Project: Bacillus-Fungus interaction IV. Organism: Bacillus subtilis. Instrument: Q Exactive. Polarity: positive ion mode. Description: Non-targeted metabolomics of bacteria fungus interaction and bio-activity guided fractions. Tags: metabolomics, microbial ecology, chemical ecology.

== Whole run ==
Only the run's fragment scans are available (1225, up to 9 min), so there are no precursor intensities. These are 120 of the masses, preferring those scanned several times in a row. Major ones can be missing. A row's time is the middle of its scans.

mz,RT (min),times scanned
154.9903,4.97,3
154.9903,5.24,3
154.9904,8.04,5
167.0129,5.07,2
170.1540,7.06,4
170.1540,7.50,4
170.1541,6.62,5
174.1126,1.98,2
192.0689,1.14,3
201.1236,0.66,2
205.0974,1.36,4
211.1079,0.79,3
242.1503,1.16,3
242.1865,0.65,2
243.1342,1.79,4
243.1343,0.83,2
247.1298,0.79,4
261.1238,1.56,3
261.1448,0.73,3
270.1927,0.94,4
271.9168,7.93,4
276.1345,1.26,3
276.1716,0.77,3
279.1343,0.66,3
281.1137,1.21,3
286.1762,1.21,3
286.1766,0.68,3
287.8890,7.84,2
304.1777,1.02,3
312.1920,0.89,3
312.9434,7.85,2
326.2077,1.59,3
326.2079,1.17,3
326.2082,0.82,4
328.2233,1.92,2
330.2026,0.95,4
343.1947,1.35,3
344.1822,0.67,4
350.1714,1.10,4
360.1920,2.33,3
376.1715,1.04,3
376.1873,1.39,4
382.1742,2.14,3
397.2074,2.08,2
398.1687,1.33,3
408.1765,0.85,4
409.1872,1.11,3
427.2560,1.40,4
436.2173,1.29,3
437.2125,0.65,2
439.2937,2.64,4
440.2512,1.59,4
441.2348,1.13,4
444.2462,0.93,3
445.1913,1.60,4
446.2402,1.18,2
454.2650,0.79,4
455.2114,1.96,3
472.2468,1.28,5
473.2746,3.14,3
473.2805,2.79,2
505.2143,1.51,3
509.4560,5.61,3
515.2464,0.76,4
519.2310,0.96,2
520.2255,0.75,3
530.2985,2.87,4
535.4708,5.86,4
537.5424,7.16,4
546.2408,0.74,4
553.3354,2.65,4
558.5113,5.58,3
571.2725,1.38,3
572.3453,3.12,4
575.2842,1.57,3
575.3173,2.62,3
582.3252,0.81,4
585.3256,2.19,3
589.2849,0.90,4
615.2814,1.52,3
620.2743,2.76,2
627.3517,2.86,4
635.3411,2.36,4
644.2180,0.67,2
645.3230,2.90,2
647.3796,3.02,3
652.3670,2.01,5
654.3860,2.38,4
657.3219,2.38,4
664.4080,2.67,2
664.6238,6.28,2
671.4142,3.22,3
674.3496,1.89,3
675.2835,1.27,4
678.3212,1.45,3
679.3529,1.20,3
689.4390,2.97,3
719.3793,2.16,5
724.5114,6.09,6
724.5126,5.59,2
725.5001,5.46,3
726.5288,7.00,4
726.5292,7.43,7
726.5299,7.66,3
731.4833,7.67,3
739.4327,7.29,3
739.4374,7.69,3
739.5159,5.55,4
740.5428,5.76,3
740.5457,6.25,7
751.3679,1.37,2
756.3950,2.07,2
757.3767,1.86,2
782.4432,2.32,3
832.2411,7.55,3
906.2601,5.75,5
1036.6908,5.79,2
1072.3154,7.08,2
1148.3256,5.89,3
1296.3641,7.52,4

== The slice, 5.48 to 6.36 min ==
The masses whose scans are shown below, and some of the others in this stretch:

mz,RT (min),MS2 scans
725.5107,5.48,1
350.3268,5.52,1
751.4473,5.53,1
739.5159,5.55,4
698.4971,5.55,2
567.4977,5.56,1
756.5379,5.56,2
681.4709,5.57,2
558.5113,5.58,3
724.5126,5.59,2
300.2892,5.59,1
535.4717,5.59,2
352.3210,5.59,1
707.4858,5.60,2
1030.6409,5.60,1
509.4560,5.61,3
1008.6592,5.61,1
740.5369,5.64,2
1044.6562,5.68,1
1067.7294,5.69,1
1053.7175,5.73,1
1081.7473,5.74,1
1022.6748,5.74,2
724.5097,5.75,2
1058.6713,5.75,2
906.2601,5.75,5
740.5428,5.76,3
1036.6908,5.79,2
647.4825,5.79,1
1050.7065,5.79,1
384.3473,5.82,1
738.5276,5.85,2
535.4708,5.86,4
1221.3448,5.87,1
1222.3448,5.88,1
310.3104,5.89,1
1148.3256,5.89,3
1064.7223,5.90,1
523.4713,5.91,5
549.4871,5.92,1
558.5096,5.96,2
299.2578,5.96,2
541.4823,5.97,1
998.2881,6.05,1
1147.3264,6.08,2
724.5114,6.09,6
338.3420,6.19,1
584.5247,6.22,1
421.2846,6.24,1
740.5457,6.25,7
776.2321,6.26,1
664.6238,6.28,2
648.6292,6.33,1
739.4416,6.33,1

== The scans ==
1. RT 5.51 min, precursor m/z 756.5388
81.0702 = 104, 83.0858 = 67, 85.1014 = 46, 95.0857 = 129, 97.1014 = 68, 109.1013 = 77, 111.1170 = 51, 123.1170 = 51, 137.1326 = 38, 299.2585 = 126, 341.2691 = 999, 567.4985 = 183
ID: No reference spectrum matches. Ranked ion formulas (unconfirmed): C38H79NO11P+, score 0.22. By mass alone: 123.1170 C9H15+, 111.1170 C8H15+, 109.1013 C8H13+, 97.1014 C7H13+, 95.0857 C7H11+, 83.0858 C6H11+, 81.0702 C6H9+.

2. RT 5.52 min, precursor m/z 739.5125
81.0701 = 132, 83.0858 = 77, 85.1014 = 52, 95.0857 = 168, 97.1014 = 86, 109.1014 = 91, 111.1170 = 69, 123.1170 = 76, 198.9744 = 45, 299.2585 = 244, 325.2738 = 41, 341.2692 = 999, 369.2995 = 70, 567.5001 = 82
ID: Best ion formula, uncertain: C38H76O11P+.
Fragment ions:
  567.5001 = C35H67O5+ loss of C3H9O6P
  369.2995 = C22H41O4+
  341.2692 = C20H37O4+
  325.2738 = C20H37O3+
  299.2585 = C18H35O3+
  123.1170 = C9H15+
  111.1170 = C8H15+
  109.1014 = C8H13+
  97.1014 = C7H13+
  95.0857 = C7H11+
  85.1014 = C6H13+
  83.0858 = C6H11+
  81.0701 = C6H9+

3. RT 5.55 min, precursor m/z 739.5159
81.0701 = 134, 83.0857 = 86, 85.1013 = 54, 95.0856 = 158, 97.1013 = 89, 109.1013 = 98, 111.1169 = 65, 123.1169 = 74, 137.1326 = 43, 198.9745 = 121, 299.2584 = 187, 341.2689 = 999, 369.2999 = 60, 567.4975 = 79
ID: Best ion formula, uncertain: C38H76O11P+.
Fragment ions:
  567.4975 = C35H67O5+ loss of C3H9O6P
  369.2999 = C22H41O4+
  341.2689 = C20H37O4+
  299.2584 = C18H35O3+
  137.1326 = C10H17+
  123.1169 = C9H15+
  111.1169 = C8H15+
  109.1013 = C8H13+
  97.1013 = C7H13+
  95.0856 = C7H11+
  85.1013 = C6H13+
  83.0857 = C6H11+
  81.0701 = C6H9+

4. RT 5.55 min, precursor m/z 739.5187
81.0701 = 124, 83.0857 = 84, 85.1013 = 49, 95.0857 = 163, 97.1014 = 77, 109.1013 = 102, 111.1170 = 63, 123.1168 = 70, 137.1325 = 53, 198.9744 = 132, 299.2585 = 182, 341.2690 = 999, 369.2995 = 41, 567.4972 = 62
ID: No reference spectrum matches. No confident formula. By mass alone: 137.1325 C10H17+, 123.1168 C9H15+, 111.1170 C8H15+, 109.1013 C8H13+, 97.1014 C7H13+, 95.0857 C7H11+, 83.0857 C6H11+, 81.0701 C6H9+.

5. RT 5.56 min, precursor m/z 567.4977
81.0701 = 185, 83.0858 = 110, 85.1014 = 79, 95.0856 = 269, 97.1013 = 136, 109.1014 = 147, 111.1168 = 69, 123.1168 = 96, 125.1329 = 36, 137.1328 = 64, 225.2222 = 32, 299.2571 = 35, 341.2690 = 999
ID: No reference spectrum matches. Ranked ion formulas (unconfirmed): C35H67O5+, score 0.69. Assuming C35H67O5+: fragments: 341.2690 C20H37O4+, 137.1328 C10H17+, 123.1168 C9H15+, 111.1168 C8H15+, 109.1014 C8H13+, 97.1013 C7H13+, 95.0856 C7H11+, 85.1014 C6H13+, 83.0858 C6H11+, 81.0701 C6H9+.

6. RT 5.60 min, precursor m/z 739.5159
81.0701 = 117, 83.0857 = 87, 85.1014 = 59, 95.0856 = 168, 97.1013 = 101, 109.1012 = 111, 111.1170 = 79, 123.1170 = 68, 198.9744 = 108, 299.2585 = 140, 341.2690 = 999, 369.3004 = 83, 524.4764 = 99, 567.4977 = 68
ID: Best ion formula, uncertain: C38H76O11P+.
Fragment ions:
  567.4977 = C35H67O5+ loss of C3H9O6P
  369.3004 = C22H41O4+
  341.2690 = C20H37O4+
  299.2585 = C18H35O3+
  123.1170 = C9H15+
  111.1170 = C8H15+
  109.1012 = C8H13+
  97.1013 = C7H13+
  95.0856 = C7H11+
  85.1014 = C6H13+
  83.0857 = C6H11+
  81.0701 = C6H9+

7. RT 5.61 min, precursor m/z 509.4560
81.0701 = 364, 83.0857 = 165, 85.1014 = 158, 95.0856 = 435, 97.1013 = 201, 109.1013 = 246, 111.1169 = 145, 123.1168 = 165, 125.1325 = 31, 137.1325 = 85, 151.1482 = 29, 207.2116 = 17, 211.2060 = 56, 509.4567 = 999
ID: Best ion formula, uncertain: C32H61O4+. (p = 0.81).
Fragment ions:
  509.4567 = C32H61O4+ (precursor)
  211.2060 = C14H27O+
  151.1482 = C11H19+
  137.1325 = C10H17+
  125.1325 = C9H17+
  123.1168 = C9H15+
  111.1169 = C8H15+
  109.1013 = C8H13+
  97.1013 = C7H13+
  95.0856 = C7H11+
  85.1014 = C6H13+
  83.0857 = C6H11+
  81.0701 = C6H9+

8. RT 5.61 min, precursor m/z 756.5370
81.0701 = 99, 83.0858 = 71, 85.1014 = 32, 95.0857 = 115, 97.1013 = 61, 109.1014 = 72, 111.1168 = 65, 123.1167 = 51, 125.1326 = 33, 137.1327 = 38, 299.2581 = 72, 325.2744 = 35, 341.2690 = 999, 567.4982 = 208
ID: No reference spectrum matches. Ranked ion formulas (unconfirmed): C43H75NNaO8+, score 0.12. By mass alone: 123.1167 C9H15+, 111.1168 C8H15+, 109.1014 C8H13+, 97.1013 C7H13+, 95.0857 C7H11+, 83.0858 C6H11+, 81.0701 C6H9+.

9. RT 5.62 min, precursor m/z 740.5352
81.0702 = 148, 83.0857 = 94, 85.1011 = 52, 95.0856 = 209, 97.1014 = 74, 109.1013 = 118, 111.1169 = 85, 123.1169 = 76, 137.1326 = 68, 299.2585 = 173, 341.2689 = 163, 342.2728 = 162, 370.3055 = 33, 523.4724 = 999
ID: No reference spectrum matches. No confident formula. By mass alone: 137.1326 C10H17+, 123.1169 C9H15+, 111.1169 C8H15+, 109.1013 C8H13+, 97.1014 C7H13+, 95.0856 C7H11+, 85.1011 C6H13+, 83.0857 C6H11+, 81.0702 C6H9+.

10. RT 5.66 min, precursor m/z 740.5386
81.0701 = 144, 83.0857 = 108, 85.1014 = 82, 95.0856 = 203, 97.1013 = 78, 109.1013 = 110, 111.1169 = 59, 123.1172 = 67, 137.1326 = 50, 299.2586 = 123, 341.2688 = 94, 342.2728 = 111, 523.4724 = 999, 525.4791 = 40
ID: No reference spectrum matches. No confident formula. By mass alone: 123.1172 C9H15+, 111.1169 C8H15+, 109.1013 C8H13+, 97.1013 C7H13+, 95.0856 C7H11+, 85.1014 C6H13+, 83.0857 C6H11+, 81.0701 C6H9+.

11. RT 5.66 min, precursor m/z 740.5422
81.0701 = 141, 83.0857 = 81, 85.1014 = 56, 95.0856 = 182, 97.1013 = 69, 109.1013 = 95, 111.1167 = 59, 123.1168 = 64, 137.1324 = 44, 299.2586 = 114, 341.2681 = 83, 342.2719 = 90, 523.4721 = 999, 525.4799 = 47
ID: Best ion formula, uncertain: C38H79NO10P+.
Fragment ions:
  523.4721 = C33H63O4+
  341.2681 = C20H37O4+
  299.2586 = C18H35O3+
  137.1324 = C10H17+
  123.1168 = C9H15+
  111.1167 = C8H15+
  109.1013 = C8H13+
  97.1013 = C7H13+
  95.0856 = C7H11+
  85.1014 = C6H13+
  83.0857 = C6H11+
  81.0701 = C6H9+

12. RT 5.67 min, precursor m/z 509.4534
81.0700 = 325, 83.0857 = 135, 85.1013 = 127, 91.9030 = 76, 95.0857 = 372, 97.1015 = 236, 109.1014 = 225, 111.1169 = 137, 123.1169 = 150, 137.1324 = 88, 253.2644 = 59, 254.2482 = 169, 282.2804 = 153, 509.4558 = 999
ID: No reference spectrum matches. No confident formula. By mass alone: 137.1324 C10H17+, 123.1169 C9H15+, 111.1169 C8H15+, 109.1014 C8H13+, 97.1015 C7H13+, 95.0857 C7H11+, 85.1013 C6H13+, 83.0857 C6H11+, 81.0700 C6H9+.

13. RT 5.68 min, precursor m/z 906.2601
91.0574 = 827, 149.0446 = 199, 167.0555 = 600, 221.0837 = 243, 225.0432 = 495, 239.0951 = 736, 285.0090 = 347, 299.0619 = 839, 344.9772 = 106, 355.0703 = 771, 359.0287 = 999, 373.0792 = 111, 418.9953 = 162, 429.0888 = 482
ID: Reads as siloxane background ion. (p = 0.95)

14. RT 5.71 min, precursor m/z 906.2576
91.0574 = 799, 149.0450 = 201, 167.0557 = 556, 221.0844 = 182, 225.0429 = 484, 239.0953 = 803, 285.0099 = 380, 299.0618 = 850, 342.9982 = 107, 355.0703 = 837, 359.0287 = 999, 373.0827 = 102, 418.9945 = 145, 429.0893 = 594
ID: Reads as siloxane background ion. (p = 0.95)

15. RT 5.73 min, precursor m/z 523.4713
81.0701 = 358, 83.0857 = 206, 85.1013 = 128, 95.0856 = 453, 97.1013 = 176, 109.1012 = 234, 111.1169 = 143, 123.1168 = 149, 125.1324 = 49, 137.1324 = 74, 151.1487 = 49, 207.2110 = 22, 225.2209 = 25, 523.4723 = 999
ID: Best ion formula, uncertain: C33H63O4+. (p = 0.66).
Fragment ions:
  523.4723 = C33H63O4+ (precursor)
  225.2209 = C15H29O+
  207.2110 = C15H27+
  151.1487 = C11H19+
  137.1324 = C10H17+
  125.1324 = C9H17+
  123.1168 = C9H15+
  111.1169 = C8H15+
  109.1012 = C8H13+
  97.1013 = C7H13+
  95.0856 = C7H11+
  85.1013 = C6H13+
  83.0857 = C6H11+
  81.0701 = C6H9+

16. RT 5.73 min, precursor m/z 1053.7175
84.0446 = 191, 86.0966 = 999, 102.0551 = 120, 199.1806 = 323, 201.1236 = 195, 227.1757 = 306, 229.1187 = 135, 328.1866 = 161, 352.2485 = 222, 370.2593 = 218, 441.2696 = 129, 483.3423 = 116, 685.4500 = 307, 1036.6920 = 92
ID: [M+NH4]+ of C53H93N7O13; a weak lead is CCCCCCCCCCCCC1CC(=O)NC(CCC(=O)O)C(=O)NC(CC(C)C)C(=O)NC(CC(C)C)C(=O)NC(C(C)C)C(=O)NC(CC(=O)O)C(=O)NC(CC(C)C)C(=O)NC(CC(C)C)C(=O)O1 or something close to it. (p = 0.52).
Structure candidates for C53H93N7O13 [M+NH4]+, most likely first:
  6% CCCCCCCCCCCCC1CC(=O)NC(CCC(=O)O)C(=O)NC(CC(C)C)C(=O)NC(CC(C)C)C(=O)NC(C(C)C)C(=O)NC(CC(=O)O)C(=O)NC(CC(C)C)C(=O)NC(CC(C)C)C(=O)O1
  6% Surfactin C, CC(C)CCCCCCCCCC1CC(O)=NC(CCC(=O)O)C(O)=NC(CC(C)C)C(O)=NC(CC(C)C)C(O)=NC(C(C)C)C(O)=NC(CC(=O)O)C(O)=NC(CC(C)C)C(O)=NC(CC(C)C)C(=O)O1
  88% other
Fragment ions:
  1036.6920 = C53H94N7O13+ loss of NH3
  328.1866 = C15H26N3O5+
  229.1187 = C10H17N2O4+
  227.1757 = C12H23N2O2+
  201.1236 = C9H17N2O3+
  199.1806 = C11H23N2O+
  102.0551 = C4H8NO2+
  86.0966 = C5H12N+
  84.0446 = C4H6NO+

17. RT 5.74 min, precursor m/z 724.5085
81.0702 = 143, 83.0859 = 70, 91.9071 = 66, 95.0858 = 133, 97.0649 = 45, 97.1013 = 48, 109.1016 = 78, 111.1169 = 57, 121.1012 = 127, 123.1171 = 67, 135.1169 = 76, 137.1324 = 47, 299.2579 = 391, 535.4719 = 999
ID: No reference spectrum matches. No confident formula. By mass alone: 135.1169 C10H15+, 123.1171 C9H15+, 121.1012 C9H13+, 111.1169 C8H15+, 109.1016 C8H13+, 95.0858 C7H11+, 83.0859 C6H11+, 81.0702 C6H9+.

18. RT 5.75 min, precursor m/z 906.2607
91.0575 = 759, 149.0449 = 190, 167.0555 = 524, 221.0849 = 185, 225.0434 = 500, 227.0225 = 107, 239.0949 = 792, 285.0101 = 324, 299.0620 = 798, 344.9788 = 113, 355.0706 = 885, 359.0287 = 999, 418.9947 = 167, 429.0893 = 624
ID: Reads as siloxane background ion. (p = 0.95)

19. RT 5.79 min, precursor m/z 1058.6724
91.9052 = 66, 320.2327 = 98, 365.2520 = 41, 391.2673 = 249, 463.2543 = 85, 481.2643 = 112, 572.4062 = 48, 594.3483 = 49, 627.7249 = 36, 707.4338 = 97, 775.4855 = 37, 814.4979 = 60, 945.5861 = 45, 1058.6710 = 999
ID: Comes out with scan 16, and together they fit one molecule, C53H93N7O13, as [M+NH4]+ there and [M+Na]+ here. The ion is then C53H93N7NaO13+.
Structure candidates for C53H93N7O13 [M+Na]+, most likely first:
  18% Surfactin C, CC(C)CCCCCCCCCC1CC(O)=NC(CCC(=O)O)C(O)=NC(CC(C)C)C(O)=NC(CC(C)C)C(O)=NC(C(C)C)C(O)=NC(CC(=O)O)C(O)=NC(CC(C)C)C(O)=NC(CC(C)C)C(=O)O1
  10% CC(C)CCCCCCCCCCC1OC(=O)C(CC(C)C)NC(=O)C(CC(C)C)NC(=O)C(CC(=O)O)NC(=O)C(C(C)C)NC(=O)C(CC(C)C)NC(=O)C(CC(C)C)NC(=O)C(CCC(=O)O)NC1=O
  7% CCCCCCCCCCCCC1CC(=O)NC(CCC(=O)O)C(=O)NC(CC(C)C)C(=O)NC(CC(C)C)C(=O)NC(C(C)C)C(=O)NC(CC(=O)O)C(=O)NC(CC(C)C)C(=O)NC(CC(C)C)C(=O)O1
  6% CCC(C)CCCCCCCCC1CC(O)=NC(CCC(=O)O)C(O)=NC(CC(C)C)C(O)=NC(CC(C)C)C(O)=NC(C(C)C)C(O)=NC(CC(=O)O)C(O)=NC(CC(C)C)C(O)=NC(CC(C)C)C(=O)O1
  5% CCC(C)CCCCCCCCC1CC(=O)NC(CCC(=O)O)C(=O)NC(CC(C)C)C(=O)NC(CC(C)C)C(=O)NC(C(C)C)C(=O)NC(CC(=O)O)C(=O)NC(CC(C)C)C(=O)NC(C(C)CC)C(=O)O1
  54% other
Fragment ions:
  1058.6710 = C53H93N7NaO13+ (precursor)
  945.5861 = C47H82N6NaO12+ loss of C6H11NO

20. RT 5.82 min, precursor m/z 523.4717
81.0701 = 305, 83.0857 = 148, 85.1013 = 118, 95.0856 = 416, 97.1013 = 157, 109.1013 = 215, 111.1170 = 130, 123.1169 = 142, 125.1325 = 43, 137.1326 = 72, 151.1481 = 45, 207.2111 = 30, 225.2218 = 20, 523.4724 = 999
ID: Best ion formula, uncertain: C33H63O4+. (p = 0.66).
Fragment ions:
  523.4724 = C33H63O4+ (precursor)
  225.2218 = C15H29O+
  207.2111 = C15H27+
  151.1481 = C11H19+
  137.1326 = C10H17+
  125.1325 = C9H17+
  123.1169 = C9H15+
  111.1170 = C8H15+
  109.1013 = C8H13+
  97.1013 = C7H13+
  95.0856 = C7H11+
  85.1013 = C6H13+
  83.0857 = C6H11+
  81.0701 = C6H9+

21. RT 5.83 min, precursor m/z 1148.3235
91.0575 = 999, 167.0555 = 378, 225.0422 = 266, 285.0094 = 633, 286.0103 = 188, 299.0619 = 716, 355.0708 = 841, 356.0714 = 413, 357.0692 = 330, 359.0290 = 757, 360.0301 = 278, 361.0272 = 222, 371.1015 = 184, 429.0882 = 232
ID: Reads as siloxane background ion. (p = 0.95)

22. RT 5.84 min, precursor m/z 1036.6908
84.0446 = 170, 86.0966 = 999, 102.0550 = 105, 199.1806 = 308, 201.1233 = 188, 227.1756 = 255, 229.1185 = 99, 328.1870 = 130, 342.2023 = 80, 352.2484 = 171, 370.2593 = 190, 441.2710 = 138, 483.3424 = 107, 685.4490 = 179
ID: Appears at about the same time as scan 16, and the two masses fit one molecule, C53H93N7O13, as [M+NH4]+ there and [M+H]+ here. So this ion is probably C53H94N7O13+.
Fragment ions:
  483.3424 = C26H47N2O6+
  342.2023 = C16H28N3O5+
  229.1185 = C10H17N2O4+
  227.1756 = C12H23N2O2+
  201.1233 = C9H17N2O3+
  199.1806 = C11H23N2O+
  102.0550 = C4H8NO2+
  86.0966 = C5H12N+
  84.0446 = C4H6NO+

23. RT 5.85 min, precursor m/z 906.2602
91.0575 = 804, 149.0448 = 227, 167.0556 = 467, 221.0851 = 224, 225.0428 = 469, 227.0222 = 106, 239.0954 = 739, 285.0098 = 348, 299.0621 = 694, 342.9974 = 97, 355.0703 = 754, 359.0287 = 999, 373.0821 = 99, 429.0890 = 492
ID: Reads as siloxane background ion. (p = 0.95)

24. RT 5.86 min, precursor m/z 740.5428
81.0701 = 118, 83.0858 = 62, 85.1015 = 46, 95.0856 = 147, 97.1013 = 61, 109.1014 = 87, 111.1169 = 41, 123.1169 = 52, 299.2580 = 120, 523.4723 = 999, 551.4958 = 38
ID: Best ion formula, uncertain: C38H79NO10P+.
Fragment ions:
  523.4723 = C33H63O4+
  299.2580 = C18H35O3+
  123.1169 = C9H15+
  111.1169 = C8H15+
  109.1014 = C8H13+
  97.1013 = C7H13+
  95.0856 = C7H11+
  85.1015 = C6H13+
  83.0858 = C6H11+
  81.0701 = C6H9+

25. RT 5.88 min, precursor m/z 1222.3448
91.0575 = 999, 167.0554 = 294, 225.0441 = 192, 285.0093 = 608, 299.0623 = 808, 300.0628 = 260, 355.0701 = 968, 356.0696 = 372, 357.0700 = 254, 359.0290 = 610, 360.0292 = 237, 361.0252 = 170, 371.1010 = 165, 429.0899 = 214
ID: Reads as siloxane background ion. (p = 0.95)

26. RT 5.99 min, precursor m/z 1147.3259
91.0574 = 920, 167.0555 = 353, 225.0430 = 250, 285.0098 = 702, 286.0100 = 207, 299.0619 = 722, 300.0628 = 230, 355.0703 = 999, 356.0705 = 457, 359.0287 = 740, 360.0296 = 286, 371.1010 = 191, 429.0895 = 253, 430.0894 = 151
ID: Reads as siloxane background ion. (p = 0.95)

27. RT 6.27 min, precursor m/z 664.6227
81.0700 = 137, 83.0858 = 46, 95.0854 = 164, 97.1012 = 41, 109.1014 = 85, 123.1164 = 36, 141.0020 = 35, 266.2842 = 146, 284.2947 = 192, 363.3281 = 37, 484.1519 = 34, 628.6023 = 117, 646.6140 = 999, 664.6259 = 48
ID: Ion C42H82NO4+, likely [M+H]+ of C42H81NO4; structure open. (p = 0.90).
Fragment ions:
  664.6259 = C42H82NO4+ (precursor)
  646.6140 = C42H80NO3+ loss of H2O
  628.6023 = C42H78NO2+ loss of 2 H2O
  284.2947 = C18H38NO+
  266.2842 = C18H36N+
  109.1014 = C8H13+
  97.1012 = C7H13+
  95.0854 = C7H11+
  83.0858 = C6H11+
  81.0700 = C6H9+

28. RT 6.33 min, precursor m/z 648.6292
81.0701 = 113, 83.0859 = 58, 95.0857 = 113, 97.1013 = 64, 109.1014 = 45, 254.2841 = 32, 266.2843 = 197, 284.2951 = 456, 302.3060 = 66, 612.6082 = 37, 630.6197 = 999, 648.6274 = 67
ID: Tentatively the lipid Cer 42:2;O2 (C42H81NO3, [M+H]+). (p = 0.55).
Fragment ions:
  648.6274 = C42H82NO3+ (precursor)
  630.6197 = C42H80NO2+ loss of H2O
  302.3060 = C18H40NO2+
  284.2951 = C18H38NO+
  266.2843 = C18H36N+
  109.1014 = C8H13+
  97.1013 = C7H13+
  95.0857 = C7H11+
  83.0859 = C6H11+
  81.0701 = C6H9+

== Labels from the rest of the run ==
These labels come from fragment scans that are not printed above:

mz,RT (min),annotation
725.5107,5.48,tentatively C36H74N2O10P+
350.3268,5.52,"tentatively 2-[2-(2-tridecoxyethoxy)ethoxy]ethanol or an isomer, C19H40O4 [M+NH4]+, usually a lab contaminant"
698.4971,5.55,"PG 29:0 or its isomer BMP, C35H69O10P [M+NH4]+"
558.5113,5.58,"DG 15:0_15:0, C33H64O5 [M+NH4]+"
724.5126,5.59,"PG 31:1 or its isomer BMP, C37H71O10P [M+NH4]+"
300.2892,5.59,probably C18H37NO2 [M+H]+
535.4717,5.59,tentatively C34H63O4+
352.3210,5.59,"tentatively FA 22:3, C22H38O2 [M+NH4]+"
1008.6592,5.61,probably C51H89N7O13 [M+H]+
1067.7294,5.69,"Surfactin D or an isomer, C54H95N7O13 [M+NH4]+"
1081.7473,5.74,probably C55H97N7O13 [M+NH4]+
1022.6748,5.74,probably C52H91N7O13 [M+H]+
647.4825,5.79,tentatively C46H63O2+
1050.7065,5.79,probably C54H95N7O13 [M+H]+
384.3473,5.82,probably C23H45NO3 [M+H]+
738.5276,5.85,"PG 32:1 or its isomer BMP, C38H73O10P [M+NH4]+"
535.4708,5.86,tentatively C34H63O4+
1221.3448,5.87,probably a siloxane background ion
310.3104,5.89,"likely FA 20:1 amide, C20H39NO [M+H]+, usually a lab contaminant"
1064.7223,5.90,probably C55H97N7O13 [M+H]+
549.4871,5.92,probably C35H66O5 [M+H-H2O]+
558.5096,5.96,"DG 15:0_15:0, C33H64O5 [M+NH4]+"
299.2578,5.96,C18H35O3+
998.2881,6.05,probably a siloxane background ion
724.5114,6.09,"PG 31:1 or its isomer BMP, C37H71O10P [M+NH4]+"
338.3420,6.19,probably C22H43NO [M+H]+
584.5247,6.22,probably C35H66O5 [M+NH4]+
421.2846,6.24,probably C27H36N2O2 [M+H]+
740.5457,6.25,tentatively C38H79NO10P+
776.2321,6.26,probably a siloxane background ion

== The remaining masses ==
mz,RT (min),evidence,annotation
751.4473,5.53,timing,probably [M+2Na-H]+ of the molecule that gives 724.5126 (PG 31:1 or its isomer BMP)
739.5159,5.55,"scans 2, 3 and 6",tentatively C38H76O11P+
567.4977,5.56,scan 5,unlabelled
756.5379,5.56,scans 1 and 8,unlabelled
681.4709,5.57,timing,probably [M+H]+ of the molecule that gives 698.4971 (PG 29:0 or its isomer BMP)
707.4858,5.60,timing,probably [M+H]+ of the molecule that gives 724.5126 (PG 31:1 or its isomer BMP)
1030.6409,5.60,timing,probably [M+Na]+ of the molecule that gives 1008.6592 (C51H89N7O13)
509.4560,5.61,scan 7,tentatively C32H61O4+
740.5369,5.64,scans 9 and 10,unlabelled
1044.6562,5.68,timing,probably [M+Na]+ of the molecule that gives 1022.6748 (C52H91N7O13)
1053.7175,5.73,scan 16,"tentatively CCCCCCCCCCCCC1CC(=O)NC(CCC(=O)O)C(=O)NC(CC(C)C)C(=O)NC(CC(C)C)C(=O)NC(C(C)C)C(=O)NC(CC(=O)O)C(=O)NC(CC(C)C)C(=O)NC(CC(C)C)C(=O)O1 or an isomer, C53H93N7O13 [M+NH4]+"
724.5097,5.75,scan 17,unlabelled
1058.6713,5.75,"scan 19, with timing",probably [M+Na]+ of the molecule that gives 1053.7175 (C53H93N7O13)
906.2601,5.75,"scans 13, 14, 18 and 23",probably a siloxane background ion
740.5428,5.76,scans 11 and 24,tentatively C38H79NO10P+
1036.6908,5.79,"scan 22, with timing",probably [M+H]+ of the molecule that gives 1053.7175 (C53H93N7O13)
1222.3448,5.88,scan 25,probably a siloxane background ion
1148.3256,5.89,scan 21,probably a siloxane background ion
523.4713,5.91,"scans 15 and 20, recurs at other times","tentatively C33H63O4+ (perhaps background, or a peak's tail)"
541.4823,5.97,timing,probably [M+H]+ of the molecule that gives 558.5096 (DG 15:0_15:0)
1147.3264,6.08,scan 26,probably a siloxane background ion
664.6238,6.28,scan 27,probably C42H81NO4 [M+H]+
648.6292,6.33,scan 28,"tentatively Cer 42:2;O2, C42H81NO3 [M+H]+"
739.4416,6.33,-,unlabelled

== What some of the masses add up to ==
- At 5.55 min, 2 masses probably come from one molecule, PG 29:0 or its isomer BMP (C35H69O10P): 698.4971 [M+NH4]+ and 681.4709 [M+H]+.
- At 5.59 min, 3 masses probably come from one molecule, PG 31:1 or its isomer BMP (C37H71O10P): 724.5126 [M+NH4]+, 707.4858 [M+H]+ and 751.4473 [M+2Na-H]+.
- At 5.61 min, 2 masses probably come from one molecule, C51H89N7O13: 1008.6592 [M+H]+ and 1030.6409 [M+Na]+.
- At 5.73 min, 3 masses probably come from one molecule, tentatively CCCCCCCCCCCCC1CC(=O)NC(CCC(=O)O)C(=O)NC(CC(C)C)C(=O)NC(CC(C)C)C(=O)NC(C(C)C)C(=O)NC(CC(=O)O)C(=O)NC(CC(C)C)C(=O)NC(CC(C)C)C(=O)O1 or an isomer (C53H93N7O13): 1053.7175 [M+NH4]+, 1036.6908 [M+H]+ and 1058.6713 [M+Na]+.
- At 5.74 min, 2 masses probably come from one molecule, C52H91N7O13: 1022.6748 [M+H]+ and 1044.6562 [M+Na]+.
- At 5.96 min, 2 masses probably come from one molecule, DG 15:0_15:0 (C33H64O5): 558.5096 [M+NH4]+ and 541.4823 [M+H]+.